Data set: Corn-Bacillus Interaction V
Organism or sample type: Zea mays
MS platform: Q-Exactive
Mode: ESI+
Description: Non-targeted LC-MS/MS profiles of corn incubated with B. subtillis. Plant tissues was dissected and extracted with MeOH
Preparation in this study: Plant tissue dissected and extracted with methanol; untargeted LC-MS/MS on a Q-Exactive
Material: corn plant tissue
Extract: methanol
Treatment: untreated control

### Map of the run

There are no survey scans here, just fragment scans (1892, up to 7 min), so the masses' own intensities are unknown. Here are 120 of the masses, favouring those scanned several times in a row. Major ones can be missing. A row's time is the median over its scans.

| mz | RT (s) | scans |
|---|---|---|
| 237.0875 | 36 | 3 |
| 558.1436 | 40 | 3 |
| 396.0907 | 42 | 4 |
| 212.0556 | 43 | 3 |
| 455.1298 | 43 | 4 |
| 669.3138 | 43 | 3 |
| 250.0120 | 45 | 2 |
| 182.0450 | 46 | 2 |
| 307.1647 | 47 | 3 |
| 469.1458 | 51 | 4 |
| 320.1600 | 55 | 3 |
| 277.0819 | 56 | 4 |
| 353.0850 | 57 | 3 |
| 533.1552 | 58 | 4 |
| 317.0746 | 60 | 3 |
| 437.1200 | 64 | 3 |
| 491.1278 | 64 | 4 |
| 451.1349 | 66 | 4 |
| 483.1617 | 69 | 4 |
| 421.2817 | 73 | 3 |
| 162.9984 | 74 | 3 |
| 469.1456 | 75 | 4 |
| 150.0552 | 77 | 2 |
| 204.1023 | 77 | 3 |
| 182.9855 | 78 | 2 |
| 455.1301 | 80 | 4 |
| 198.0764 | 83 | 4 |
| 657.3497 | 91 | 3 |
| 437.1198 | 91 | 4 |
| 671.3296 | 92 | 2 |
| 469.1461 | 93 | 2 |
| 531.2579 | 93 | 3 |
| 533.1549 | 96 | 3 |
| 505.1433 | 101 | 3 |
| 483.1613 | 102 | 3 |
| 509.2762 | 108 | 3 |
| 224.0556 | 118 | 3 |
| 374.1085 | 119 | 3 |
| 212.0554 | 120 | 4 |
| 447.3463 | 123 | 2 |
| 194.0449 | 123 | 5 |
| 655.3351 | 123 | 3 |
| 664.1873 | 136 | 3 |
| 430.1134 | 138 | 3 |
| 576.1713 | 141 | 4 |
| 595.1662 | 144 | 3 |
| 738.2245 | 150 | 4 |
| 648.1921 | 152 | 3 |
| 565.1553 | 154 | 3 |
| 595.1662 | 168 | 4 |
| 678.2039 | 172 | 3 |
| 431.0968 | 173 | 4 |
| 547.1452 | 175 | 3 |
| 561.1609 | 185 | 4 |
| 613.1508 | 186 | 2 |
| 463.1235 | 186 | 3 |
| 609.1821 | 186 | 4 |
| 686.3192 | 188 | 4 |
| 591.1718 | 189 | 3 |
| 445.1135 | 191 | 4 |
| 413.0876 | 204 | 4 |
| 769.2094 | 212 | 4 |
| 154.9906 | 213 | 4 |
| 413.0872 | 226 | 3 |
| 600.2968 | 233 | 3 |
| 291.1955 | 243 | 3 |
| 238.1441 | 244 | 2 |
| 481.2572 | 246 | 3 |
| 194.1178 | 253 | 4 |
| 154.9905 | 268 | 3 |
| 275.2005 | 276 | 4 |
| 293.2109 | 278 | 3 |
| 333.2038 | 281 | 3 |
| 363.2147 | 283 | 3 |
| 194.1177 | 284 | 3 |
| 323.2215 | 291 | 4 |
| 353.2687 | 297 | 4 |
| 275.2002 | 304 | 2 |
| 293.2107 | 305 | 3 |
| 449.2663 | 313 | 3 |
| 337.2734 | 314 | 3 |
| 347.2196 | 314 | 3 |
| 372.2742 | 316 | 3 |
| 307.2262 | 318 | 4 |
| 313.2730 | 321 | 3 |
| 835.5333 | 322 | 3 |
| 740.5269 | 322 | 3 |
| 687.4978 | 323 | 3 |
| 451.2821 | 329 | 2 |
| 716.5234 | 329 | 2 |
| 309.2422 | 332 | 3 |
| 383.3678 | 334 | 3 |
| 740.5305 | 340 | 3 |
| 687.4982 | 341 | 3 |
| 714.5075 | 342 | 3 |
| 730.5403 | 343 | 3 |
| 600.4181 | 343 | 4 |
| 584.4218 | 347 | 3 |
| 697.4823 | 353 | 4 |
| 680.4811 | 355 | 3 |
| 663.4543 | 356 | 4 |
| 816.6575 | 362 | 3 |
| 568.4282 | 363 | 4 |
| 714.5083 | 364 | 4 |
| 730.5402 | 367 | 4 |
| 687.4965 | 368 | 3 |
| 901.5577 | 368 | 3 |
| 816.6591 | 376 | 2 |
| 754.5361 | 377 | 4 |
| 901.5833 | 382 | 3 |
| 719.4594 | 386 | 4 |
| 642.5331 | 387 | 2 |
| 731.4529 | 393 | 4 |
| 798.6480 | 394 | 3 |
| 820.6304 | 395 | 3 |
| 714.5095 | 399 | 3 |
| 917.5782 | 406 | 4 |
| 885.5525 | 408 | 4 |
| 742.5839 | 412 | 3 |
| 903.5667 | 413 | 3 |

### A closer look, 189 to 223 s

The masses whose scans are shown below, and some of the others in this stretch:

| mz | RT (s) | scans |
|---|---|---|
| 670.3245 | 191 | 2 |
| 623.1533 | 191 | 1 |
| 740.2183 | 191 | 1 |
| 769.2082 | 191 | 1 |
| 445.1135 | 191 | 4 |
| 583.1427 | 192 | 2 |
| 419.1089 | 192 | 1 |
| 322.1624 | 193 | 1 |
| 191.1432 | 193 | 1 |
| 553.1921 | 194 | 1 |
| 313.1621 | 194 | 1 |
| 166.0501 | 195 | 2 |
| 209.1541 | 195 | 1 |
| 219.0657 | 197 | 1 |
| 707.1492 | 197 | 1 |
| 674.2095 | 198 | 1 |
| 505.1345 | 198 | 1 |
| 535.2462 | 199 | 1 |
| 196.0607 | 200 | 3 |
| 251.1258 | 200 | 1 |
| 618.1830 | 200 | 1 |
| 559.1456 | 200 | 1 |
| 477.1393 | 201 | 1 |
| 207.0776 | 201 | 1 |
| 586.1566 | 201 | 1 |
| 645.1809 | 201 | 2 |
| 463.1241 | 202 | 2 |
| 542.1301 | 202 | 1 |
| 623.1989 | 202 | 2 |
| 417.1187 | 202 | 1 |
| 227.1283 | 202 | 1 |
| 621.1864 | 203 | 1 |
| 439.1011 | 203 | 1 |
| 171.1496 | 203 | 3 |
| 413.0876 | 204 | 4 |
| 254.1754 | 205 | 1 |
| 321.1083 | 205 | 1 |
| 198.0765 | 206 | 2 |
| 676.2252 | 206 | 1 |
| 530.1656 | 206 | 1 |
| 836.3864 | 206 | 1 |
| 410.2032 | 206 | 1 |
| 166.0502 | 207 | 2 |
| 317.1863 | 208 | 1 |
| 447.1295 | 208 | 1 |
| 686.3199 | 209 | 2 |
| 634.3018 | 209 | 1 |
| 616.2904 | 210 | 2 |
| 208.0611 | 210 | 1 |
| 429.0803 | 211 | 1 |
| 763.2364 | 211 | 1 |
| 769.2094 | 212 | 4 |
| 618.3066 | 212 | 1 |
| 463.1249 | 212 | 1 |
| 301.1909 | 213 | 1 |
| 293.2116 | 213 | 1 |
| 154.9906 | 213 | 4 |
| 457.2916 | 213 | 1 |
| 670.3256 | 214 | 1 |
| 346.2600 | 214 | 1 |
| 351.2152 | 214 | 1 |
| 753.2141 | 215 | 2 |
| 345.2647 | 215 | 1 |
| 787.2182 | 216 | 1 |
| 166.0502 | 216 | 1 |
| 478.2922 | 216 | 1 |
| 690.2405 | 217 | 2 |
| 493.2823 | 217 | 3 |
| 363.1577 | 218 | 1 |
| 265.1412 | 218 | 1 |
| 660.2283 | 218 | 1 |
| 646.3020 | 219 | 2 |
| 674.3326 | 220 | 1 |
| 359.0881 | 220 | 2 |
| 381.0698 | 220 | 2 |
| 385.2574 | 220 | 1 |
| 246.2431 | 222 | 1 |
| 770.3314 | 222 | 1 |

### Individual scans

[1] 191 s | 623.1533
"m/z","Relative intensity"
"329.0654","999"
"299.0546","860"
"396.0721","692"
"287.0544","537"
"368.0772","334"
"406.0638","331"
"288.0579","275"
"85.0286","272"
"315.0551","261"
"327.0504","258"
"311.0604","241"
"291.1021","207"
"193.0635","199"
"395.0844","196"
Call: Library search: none. No formula scored well. Low-mass fragments fit 85.0286 C4H5O2+.

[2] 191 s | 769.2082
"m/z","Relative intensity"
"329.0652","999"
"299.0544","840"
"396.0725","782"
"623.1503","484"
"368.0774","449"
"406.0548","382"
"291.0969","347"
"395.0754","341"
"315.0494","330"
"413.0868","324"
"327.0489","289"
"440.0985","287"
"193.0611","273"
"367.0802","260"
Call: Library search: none. No formula scored well. Precursor loses C6H10O4 to 623.1503.

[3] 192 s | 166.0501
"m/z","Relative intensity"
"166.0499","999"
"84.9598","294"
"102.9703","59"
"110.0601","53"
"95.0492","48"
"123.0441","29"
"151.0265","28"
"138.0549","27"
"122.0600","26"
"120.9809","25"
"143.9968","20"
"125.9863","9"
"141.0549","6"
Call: Likely calcium adduct ion: CaC2H12N3O3+. Confidence 0.59.

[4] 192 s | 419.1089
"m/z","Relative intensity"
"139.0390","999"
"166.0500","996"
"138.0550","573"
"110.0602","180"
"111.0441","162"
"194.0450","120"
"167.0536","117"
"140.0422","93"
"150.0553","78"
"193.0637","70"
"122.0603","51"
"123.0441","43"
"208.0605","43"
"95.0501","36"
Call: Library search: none. No formula scored well. Low-mass fragments fit 139.0390 C7H7O3+, 138.0550 C7H8NO2+, 122.0603 C7H8NO+, 111.0441 C6H7O2+, 110.0602 C6H8NO+.

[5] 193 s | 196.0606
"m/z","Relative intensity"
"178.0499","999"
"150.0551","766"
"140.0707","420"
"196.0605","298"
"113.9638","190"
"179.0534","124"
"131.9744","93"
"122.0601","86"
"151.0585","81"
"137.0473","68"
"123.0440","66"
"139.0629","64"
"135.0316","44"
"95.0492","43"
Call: C9H10NO4+; most likely C9H9NO4 as [M+H]+. No structure assigned. Confidence 0.98.
Structure candidates for C9H9NO4 [M+H]+, most likely first: 2-Hydroxy-7-methoxy-2H-1,4-benzoxazin-3(4H)-one, COc1ccc2c(c1)OC(O)C(=O)N2, p=0.42 | something else, p=0.58
Annotated peaks: 196.0605 = C9H10NO4+ (precursor) | 178.0499 = C9H8NO3+ (loss of H2O) | 150.0551 = C8H8NO2+ (loss of CH2O2) | 140.0707 = C7H10NO2+ (loss of C2O2) | 123.0440 = C7H7O2+ (loss of C2H3NO2) | 122.0601 = C7H8NO+ (loss of C2H2O3) | 95.0492 = C6H7O+

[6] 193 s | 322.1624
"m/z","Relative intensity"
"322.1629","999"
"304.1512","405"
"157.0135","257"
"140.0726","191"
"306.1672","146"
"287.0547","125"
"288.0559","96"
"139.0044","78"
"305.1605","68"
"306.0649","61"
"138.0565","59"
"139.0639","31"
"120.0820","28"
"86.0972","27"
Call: Composition C15H25NNaO5+; not identified further. This ion alone may not settle the call.

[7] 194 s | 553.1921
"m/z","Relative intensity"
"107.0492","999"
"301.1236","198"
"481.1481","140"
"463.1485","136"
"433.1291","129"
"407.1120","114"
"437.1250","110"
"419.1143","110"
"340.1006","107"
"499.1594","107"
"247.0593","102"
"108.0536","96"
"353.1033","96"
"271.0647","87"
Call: C26H33O13+; most likely C26H32O13 as [M+H]+. No structure assigned. Confidence 0.76.
Annotated peaks: 499.1594 = C26H27O10+ (loss of 3 H2O) | 481.1481 = C26H25O9+ | 437.1250 = C24H21O8+ | 433.1291 = C25H21O7+ | 419.1143 = C24H19O7+ | 407.1120 = C23H19O7+ | 301.1236 = C21H17O2+ | 247.0593 = C13H11O5+ | 107.0492 = C7H7O+

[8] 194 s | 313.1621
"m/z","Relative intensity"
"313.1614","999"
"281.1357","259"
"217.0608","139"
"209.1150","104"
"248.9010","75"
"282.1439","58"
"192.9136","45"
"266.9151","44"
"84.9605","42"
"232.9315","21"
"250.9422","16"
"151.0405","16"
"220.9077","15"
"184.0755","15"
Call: C14H26NaO6+; most likely C14H26O6 as [M+Na]+. No structure assigned. Confidence 0.71.
Annotated peaks: 313.1614 = C14H26NaO6+ (precursor) | 281.1357 = C13H22NaO5+ (loss of CH4O) | 209.1150 = C10H18NaO3+

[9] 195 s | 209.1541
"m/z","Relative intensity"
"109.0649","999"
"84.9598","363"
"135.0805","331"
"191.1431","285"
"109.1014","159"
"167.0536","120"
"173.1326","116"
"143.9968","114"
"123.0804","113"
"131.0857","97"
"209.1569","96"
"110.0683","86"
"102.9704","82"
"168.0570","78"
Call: C13H21O2+; most likely C13H20O2 as [M+H]+. No structure assigned. Confidence 0.82.
Annotated peaks: 191.1431 = C13H19O+ (loss of H2O) | 173.1326 = C13H17+ (loss of 2 H2O) | 135.0805 = C9H11O+ (loss of C4H10O) | 131.0857 = C10H11+ | 123.0804 = C8H11O+ (loss of C5H10O) | 109.1014 = C8H13+ | 109.0649 = C7H9O+

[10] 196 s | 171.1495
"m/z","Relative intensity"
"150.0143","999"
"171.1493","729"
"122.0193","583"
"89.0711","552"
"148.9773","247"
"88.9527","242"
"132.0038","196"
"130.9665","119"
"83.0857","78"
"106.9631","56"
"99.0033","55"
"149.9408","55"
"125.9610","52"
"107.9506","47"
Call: Tentative composition C9H19N2O+. This spectrum alone may not be enough to confirm it. Much of the strong signal is not assigned to this ion.

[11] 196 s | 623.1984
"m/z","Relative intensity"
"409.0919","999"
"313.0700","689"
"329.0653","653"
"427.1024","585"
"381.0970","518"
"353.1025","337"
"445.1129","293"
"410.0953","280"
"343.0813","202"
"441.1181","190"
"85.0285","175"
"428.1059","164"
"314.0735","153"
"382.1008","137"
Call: C29H35O15+; most likely C29H34O15 as [M+H]+. No structure assigned. Confidence 0.93.
Annotated peaks: 445.1129 = C22H21O10+ | 441.1181 = C23H21O9+ | 427.1024 = C22H19O9+ | 381.0970 = C21H17O7+ | 353.1025 = C20H17O6+ | 343.0813 = C18H15O7+ | 329.0653 = C17H13O7+ | 313.0700 = C17H13O6+ | 85.0285 = C4H5O2+

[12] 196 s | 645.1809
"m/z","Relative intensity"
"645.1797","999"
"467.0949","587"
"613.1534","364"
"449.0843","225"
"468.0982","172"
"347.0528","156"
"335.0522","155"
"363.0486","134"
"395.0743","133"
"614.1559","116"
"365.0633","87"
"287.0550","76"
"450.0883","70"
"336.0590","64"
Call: Elutes with scan 11, and together they fit one molecule, C29H34O15, as [M+H]+ there and [M+Na]+ here. So this ion is probably C29H34NaO15+.
Annotated peaks: 645.1797 = C29H34NaO15+ (precursor) | 613.1534 = C28H30NaO14+ (loss of CH4O) | 467.0949 = C22H20NaO10+ | 449.0843 = C22H18NaO9+ | 395.0743 = C19H16NaO8+ | 365.0633 = C18H14NaO7+ | 363.0486 = C18H12NaO7+ | 347.0528 = C18H12NaO6+ | 335.0522 = C17H12NaO6+ | 287.0550 = C15H11O6+

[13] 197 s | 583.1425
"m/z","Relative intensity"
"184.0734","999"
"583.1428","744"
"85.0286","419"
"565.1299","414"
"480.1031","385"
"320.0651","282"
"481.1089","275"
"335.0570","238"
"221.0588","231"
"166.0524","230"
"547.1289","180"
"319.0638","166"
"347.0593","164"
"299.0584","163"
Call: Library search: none. No formula scored well. Low-mass fragments fit 85.0286 C4H5O2+.

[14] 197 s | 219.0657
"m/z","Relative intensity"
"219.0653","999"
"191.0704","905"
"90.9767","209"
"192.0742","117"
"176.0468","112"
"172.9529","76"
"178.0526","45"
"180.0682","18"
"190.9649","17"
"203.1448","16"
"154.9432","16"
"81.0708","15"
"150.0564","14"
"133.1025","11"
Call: C12H11O4+; most likely C12H10O4 as [M+H]+. No structure assigned. This scan alone may not settle the call. Confidence 0.89.
Structure candidates for C12H10O4 [M+H]+, most likely first: 4-hydroxy-7-methoxy-3-methylnaphthalene-1,2-dione, COc1ccc2c(c1)C(=O)C(=O)C(C)=C2O, p=0.07 | 5-hydroxy-2-methoxy-7-methylnaphthalene-1,4-dione, COC1=CC(=O)c2c(O)cc(C)cc2C1=O, p=0.04 | 8-Hydroxy-2-methoxy-6-methyl-1,4-naphthoquinone, COC1=CC(=O)c2cc(C)cc(O)c2C1=O, p=0.04 | something else, p=0.85
Annotated peaks: 219.0653 = C12H11O4+ (precursor) | 191.0704 = C11H11O3+ (loss of CO) | 176.0468 = C10H8O3+•

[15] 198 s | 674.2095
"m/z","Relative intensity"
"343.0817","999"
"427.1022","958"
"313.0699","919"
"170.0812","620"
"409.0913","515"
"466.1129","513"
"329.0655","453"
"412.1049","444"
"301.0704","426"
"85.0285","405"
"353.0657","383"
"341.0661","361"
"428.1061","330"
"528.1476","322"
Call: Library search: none. Tentative formulas, best first: C32H36NO15+ 0.43; C33H40NO10S2+ 0.08. Low-mass fragments fit 170.0812 C8H12NO3+, 85.0285 C4H5O2+.

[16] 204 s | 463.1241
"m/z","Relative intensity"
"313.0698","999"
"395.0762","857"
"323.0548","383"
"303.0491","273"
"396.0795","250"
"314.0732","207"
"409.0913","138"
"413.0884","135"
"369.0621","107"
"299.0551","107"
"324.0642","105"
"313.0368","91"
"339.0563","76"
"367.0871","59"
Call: Tentative composition C22H23O11+. Confidence 0.57.
Annotated peaks: 413.0884 = C21H17O9+ | 409.0913 = C22H17O8+ (loss of 3 H2O) | 395.0762 = C21H15O8+ | 369.0621 = C19H13O8+ | 324.0642 = C18H12O6+• | 313.0698 = C17H13O6+ | 303.0491 = C15H11O7+ | 299.0551 = C16H11O6+

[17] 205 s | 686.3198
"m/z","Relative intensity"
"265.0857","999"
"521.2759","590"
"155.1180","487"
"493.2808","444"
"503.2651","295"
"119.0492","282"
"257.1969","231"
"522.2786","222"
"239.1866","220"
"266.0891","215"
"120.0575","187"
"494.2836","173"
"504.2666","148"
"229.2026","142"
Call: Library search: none. Tentative formulas, best first: C38H48N5O3S2+ 0.17. Low-mass fragments fit 155.1180 C8H15N2O+.

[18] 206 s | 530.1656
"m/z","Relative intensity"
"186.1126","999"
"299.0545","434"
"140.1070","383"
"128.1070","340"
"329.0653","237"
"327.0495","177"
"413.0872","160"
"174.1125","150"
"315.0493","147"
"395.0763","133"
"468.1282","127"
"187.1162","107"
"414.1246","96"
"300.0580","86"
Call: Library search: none. No formula scored well. Low-mass fragments fit 140.1070 C8H14NO+, 128.1070 C7H14NO+.

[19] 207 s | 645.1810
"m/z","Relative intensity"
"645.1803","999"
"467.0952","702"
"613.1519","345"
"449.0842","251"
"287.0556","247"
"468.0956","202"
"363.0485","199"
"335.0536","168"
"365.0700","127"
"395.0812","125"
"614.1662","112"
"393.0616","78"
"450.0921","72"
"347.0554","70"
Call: Elutes with scan 11, and together they fit one molecule, C29H34O15, as [M+H]+ there and [M+Na]+ here. The ion is then C29H34NaO15+.
Annotated peaks: 645.1803 = C29H34NaO15+ (precursor) | 613.1519 = C28H30NaO14+ (loss of CH4O) | 467.0952 = C22H20NaO10+ | 450.0921 = C22H19NaO9+• | 449.0842 = C22H18NaO9+ | 363.0485 = C18H12NaO7+ | 347.0554 = C20H11O6+ | 287.0556 = C15H11O6+

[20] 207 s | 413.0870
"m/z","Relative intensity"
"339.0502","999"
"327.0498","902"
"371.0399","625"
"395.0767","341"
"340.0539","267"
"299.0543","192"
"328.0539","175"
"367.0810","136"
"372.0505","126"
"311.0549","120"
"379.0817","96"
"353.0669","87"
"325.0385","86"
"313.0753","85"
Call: C21H17O9+; most likely C21H16O9 as [M+H]+. No structure assigned. Confidence 0.77.
Annotated peaks: 395.0767 = C21H15O8+ (loss of H2O) | 371.0399 = C18H11O9+ (loss of C3H6) | 367.0810 = C20H15O7+ (loss of CH2O2) | 353.0669 = C19H13O7+ (loss of C2H4O2) | 339.0502 = C18H11O7+ (loss of C3H6O2) | 327.0498 = C17H11O7+ (loss of C4H6O2) | 311.0549 = C17H11O6+ | 299.0543 = C16H11O6+

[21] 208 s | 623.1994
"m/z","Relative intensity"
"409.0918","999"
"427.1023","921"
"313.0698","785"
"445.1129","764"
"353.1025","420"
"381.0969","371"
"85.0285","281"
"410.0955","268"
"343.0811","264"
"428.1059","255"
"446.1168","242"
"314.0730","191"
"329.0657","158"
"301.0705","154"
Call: C29H35O15+; most likely C29H34O15 as [M+H]+. No structure assigned. Confidence 0.77.
Annotated peaks: 445.1129 = C22H21O10+ | 427.1023 = C22H19O9+ | 381.0969 = C21H17O7+ | 353.1025 = C20H17O6+ | 343.0811 = C18H15O7+ | 329.0657 = C17H13O7+ | 313.0698 = C17H13O6+ | 301.0705 = C16H13O6+ | 85.0285 = C4H5O2+

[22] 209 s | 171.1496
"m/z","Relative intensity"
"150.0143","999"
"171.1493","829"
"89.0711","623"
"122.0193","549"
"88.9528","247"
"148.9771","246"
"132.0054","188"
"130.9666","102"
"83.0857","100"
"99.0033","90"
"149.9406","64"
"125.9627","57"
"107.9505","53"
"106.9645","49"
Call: Tentative composition C9H19N2O+. This spectrum alone may not be enough to confirm it. Much of the strong signal is not assigned to this ion.

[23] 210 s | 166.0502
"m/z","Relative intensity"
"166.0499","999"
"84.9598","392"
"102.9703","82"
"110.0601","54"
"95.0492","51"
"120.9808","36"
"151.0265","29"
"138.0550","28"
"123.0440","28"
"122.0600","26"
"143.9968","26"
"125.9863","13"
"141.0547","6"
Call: Likely calcium adduct ion: CaC2H12N3O3+. Confidence 0.59.

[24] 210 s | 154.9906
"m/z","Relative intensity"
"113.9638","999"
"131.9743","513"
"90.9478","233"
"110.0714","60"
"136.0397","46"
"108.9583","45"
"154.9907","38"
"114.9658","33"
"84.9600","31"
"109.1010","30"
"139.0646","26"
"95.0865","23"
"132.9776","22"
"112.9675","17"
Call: Likely inorganic or metal-containing ion. Confidence 0.80.

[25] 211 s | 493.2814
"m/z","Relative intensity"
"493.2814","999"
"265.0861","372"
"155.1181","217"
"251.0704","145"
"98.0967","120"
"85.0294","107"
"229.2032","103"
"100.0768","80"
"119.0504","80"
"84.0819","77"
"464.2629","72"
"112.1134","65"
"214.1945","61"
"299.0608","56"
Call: Tentatively O=C1C2c3cc(ccc3OC2c2ccc(O)cc2)C2CC(O)=NCCCN1CCCCNCCCN2 or a related isomer (C28H36N4O4, [M+H]+). This scan alone may not settle the call. Confidence 0.51.
Structure candidates for C28H36N4O4 [M+H]+, most likely first: O=C1C2c3cc(ccc3OC2c2ccc(O)cc2)C2CC(O)=NCCCN1CCCCNCCCN2, p=0.31 | O=C1CC2NCCCNCCCCN(CCCN1)C(=O)C=Cc1ccc(O)c(c1)Oc1ccc2cc1, p=0.11 | O=C1CC2NCCCNCCCCN(CCCN1)C(=O)C1c3c(cccc32)OC1c1ccc(O)cc1, p=0.10 | O=C1CC2NCCCCNCCCN(CCCN1)C(=O)C1c3cc2ccc3OC1c1ccc(O)cc1, p=0.05 | something else, p=0.43
Annotated peaks: 493.2814 = C28H37N4O4+ (precursor) | 265.0861 = C17H13O3+ | 251.0704 = C16H11O3+ | 229.2032 = C11H25N4O+ | 155.1181 = C8H15N2O+ | 100.0768 = C5H10NO+ | 98.0967 = C6H12N+ | 85.0294 = C4H5O2+

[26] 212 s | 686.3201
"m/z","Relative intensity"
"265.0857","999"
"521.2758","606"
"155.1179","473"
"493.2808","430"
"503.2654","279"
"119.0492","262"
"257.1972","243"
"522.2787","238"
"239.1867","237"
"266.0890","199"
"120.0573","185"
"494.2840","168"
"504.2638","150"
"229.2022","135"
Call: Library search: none. Tentative formulas, best first: C38H48N5O3S2+ 0.12. Low-mass fragments fit 155.1179 C8H15N2O+.

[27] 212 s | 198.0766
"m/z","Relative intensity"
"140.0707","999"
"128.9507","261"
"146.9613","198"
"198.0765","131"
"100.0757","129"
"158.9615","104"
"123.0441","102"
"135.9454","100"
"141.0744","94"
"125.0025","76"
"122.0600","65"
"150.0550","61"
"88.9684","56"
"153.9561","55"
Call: Tentative composition C9H12NO4+. This spectrum alone may not be enough to confirm it. Confidence 0.64.
Annotated peaks: 198.0765 = C9H12NO4+ (precursor) | 150.0550 = C8H8NO2+ (loss of CH4O2) | 140.0707 = C7H10NO2+ (loss of C2H2O2) | 123.0441 = C7H7O2+ (loss of C2H5NO2) | 122.0600 = C7H8NO+ (loss of C2H4O3) | 100.0757 = C5H10NO+ (loss of C4H2O3)

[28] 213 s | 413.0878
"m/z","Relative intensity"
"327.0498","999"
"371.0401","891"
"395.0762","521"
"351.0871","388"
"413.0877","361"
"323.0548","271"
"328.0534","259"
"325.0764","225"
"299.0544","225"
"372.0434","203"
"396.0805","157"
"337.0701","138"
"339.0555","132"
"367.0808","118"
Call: C21H17O9+; most likely C21H16O9 as [M+H]+. No structure assigned. This scan alone may not settle the call. Confidence 0.72.
Annotated peaks: 413.0877 = C21H17O9+ (precursor) | 395.0762 = C21H15O8+ (loss of H2O) | 371.0401 = C18H11O9+ (loss of C3H6) | 367.0808 = C20H15O7+ (loss of CH2O2) | 351.0871 = C20H15O6+ (loss of CH2O3) | 337.0701 = C19H13O6+ (loss of C2H4O3) | 327.0498 = C17H11O7+ (loss of C4H6O2) | 323.0548 = C18H11O6+ (loss of C3H6O3) | 299.0544 = C16H11O6+

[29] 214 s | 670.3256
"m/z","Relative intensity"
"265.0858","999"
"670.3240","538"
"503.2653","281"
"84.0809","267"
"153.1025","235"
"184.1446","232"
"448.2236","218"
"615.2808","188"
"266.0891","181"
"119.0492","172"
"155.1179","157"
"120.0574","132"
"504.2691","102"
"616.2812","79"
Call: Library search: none. No formula scored well. Low-mass fragments fit 155.1179 C8H15N2O+, 153.1025 C8H13N2O+, 84.0809 C5H10N+.

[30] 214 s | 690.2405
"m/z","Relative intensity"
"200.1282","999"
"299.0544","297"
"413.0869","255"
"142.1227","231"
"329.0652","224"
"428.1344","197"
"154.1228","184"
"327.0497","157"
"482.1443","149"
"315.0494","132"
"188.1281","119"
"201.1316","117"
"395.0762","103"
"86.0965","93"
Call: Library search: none. No formula scored well. Low-mass fragments fit 154.1228 C9H16NO+, 142.1227 C8H16NO+, 86.0965 C5H12N+.

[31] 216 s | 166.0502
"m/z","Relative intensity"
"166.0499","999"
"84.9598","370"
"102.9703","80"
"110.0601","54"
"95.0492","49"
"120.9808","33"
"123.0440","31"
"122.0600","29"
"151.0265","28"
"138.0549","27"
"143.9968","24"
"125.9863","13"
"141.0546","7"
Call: Likely calcium adduct ion: CaC2H12N3O3+. Confidence 0.59.

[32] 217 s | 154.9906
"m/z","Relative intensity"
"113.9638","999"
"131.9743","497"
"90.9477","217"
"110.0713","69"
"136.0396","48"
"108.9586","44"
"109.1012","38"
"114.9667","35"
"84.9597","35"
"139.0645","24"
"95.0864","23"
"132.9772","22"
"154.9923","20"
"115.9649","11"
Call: Likely inorganic or metal-containing ion. Confidence 0.80.

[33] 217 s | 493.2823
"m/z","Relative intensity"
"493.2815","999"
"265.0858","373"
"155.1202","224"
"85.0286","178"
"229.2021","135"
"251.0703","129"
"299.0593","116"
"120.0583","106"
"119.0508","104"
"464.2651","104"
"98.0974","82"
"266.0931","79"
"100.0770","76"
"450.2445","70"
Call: Tentative composition C28H37N4O4+. This scan alone may not settle the call. Confidence 0.70.
Structure candidates for C28H36N4O4 [M+H]+, most likely first: O=C1C2c3cc(ccc3OC2c2ccc(O)cc2)C2CC(O)=NCCCN1CCCCNCCCN2, p=0.22 | O=C1CC2NCCCNCCCCN(CCCN1)C(=O)C=Cc1ccc(O)c(c1)Oc1ccc2cc1, p=0.07 | O=C1CC2NCCCNCCCCN(CCCN1)C(=O)C1c3c(cccc32)OC1c1ccc(O)cc1, p=0.07 | O=C1CC2NCCCCNCCCN(CCCN1)C(=O)C1c3cc2ccc3OC1c1ccc(O)cc1, p=0.04 | something else, p=0.60
Annotated peaks: 493.2815 = C28H37N4O4+ (precursor) | 266.0931 = C15H12N3O2+ | 265.0858 = C17H13O3+ | 251.0703 = C16H11O3+ | 229.2021 = C11H25N4O+ | 98.0974 = C6H12N+ | 85.0286 = C4H5O2+

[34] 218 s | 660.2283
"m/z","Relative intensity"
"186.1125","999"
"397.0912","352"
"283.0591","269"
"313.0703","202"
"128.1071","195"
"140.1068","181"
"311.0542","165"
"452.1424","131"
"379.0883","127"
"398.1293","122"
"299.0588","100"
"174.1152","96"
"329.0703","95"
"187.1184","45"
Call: C32H38NO14+; most likely C32H37NO14 as [M+H]+. No structure assigned. Confidence 0.73.
Annotated peaks: 452.1424 = C17H26NO13+ | 398.1293 = C14H24NO12+ | 397.0912 = C21H17O8+ | 379.0883 = C14H19O12+ | 329.0703 = C10H17O12+ | 313.0703 = C17H13O6+ | 311.0542 = C17H11O6+ | 283.0591 = C16H11O5+ | 186.1125 = C9H16NO3+ | 140.1068 = C8H14NO+ | 128.1071 = C7H14NO+

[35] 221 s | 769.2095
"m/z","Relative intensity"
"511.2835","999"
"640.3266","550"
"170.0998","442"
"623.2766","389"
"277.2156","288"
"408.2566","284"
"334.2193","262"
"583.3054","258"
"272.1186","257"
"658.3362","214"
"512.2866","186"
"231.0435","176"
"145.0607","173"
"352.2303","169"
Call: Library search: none. No formula scored well. Low-mass fragments fit 145.0607 C5H9N2O3+.

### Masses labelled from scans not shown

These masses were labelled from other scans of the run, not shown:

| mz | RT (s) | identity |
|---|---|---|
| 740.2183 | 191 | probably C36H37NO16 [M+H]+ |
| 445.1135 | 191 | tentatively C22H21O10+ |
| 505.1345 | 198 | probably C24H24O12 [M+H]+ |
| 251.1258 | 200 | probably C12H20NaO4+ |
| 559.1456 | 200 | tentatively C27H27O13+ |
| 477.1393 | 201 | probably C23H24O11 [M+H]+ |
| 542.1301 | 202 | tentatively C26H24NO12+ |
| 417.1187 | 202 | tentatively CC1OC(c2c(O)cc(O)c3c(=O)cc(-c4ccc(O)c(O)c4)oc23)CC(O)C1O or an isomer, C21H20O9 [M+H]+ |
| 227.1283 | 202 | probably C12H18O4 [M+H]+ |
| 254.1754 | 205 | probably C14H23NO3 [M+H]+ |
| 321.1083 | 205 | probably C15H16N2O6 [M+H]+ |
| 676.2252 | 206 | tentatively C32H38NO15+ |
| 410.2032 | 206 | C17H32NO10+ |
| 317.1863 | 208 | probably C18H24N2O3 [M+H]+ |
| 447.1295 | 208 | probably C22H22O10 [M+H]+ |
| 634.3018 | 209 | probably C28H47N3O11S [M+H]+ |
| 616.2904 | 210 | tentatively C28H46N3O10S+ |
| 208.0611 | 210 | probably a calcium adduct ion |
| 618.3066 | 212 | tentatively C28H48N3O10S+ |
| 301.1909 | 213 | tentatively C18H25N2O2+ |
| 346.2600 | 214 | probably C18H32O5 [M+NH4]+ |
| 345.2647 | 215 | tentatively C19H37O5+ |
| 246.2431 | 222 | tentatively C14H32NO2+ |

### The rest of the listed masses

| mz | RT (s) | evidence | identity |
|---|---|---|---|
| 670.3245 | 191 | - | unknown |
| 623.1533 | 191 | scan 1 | unknown |
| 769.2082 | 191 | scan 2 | unknown |
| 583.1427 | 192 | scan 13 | unknown |
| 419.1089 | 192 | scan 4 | unknown |
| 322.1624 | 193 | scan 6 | probably C15H25NNaO5+ |
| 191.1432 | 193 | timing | probably [M+H-H2O]+ of the molecule that gives 209.1541 (C13H20O2) |
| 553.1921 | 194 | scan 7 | probably C26H32O13 [M+H]+ |
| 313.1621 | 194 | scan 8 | probably C14H26O6 [M+Na]+ |
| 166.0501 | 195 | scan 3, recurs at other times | probably a calcium adduct ion (perhaps background, or a peak's tail) |
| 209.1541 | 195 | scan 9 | probably C13H20O2 [M+H]+ |
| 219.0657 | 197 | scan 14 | probably C12H10O4 [M+H]+ |
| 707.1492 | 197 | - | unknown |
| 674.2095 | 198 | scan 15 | unknown |
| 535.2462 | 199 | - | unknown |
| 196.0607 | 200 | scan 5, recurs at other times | probably C9H9NO4 [M+H]+ (perhaps background, or a peak's tail) |
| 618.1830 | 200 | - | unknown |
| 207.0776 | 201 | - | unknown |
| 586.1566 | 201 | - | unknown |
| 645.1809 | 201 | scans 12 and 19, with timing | probably [M+Na]+ of the molecule that gives 623.1989 (C29H34O15) |
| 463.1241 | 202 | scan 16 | tentatively C22H23O11+ |
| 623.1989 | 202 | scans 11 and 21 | probably C29H34O15 [M+H]+ |
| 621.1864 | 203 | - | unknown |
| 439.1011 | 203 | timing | probably [M+Na]+ of the molecule that gives 417.1187 (C21H20O9) |
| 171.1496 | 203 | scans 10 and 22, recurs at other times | tentatively C9H19N2O+ (the spectrum may be mixed) (perhaps background, or a peak's tail) |
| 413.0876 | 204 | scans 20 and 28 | probably C21H16O9 [M+H]+ |
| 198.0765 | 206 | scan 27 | tentatively C9H12NO4+ |
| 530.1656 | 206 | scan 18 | unknown |
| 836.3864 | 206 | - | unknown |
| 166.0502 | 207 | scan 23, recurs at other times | probably a calcium adduct ion (perhaps background, or a peak's tail) |
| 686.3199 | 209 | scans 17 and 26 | unknown |
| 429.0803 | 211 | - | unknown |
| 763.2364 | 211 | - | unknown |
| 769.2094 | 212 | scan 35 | unknown |
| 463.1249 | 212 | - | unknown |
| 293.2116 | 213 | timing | probably [M+H-2H2O]+ of the molecule that gives 346.2600 (C18H32O5) |
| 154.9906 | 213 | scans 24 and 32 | probably an inorganic or metal-containing ion |
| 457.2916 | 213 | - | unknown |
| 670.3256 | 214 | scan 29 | unknown |
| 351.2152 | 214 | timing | probably [M+Na]+ of the molecule that gives 346.2600 (C18H32O5) |
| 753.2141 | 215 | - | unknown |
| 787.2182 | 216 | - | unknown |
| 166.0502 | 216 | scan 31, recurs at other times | probably a calcium adduct ion (perhaps background, or a peak's tail) |
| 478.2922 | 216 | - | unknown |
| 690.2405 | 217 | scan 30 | unknown |
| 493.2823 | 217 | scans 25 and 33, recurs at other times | tentatively O=C1C2c3cc(ccc3OC2c2ccc(O)cc2)C2CC(O)=NCCCN1CCCCNCCCN2 or an isomer, C28H36N4O4 [M+H]+ (perhaps background, or a peak's tail) |
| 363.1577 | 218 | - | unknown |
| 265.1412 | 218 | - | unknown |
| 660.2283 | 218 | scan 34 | probably C32H37NO14 [M+H]+ |
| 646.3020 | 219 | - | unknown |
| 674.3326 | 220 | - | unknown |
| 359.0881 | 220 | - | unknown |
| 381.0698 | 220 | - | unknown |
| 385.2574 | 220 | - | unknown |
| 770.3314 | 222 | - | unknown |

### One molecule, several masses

- At 195 s, 2 masses probably come from one molecule, C13H20O2: 209.1541 [M+H]+ and 191.1432 [M+H-H2O]+.
- At 202 s, 2 masses probably come from one molecule, C29H34O15: 623.1989 [M+H]+ and 645.1809 [M+Na]+.
- At 202 s, 2 masses probably come from one molecule, tentatively CC1OC(c2c(O)cc(O)c3c(=O)cc(-c4ccc(O)c(O)c4)oc23)CC(O)C1O or an isomer (C21H20O9): 417.1187 [M+H]+ and 439.1011 [M+Na]+.
- At 214 s, 3 masses probably come from one molecule, C18H32O5: 346.2600 [M+NH4]+, 351.2152 [M+Na]+ and 293.2116 [M+H-2H2O]+.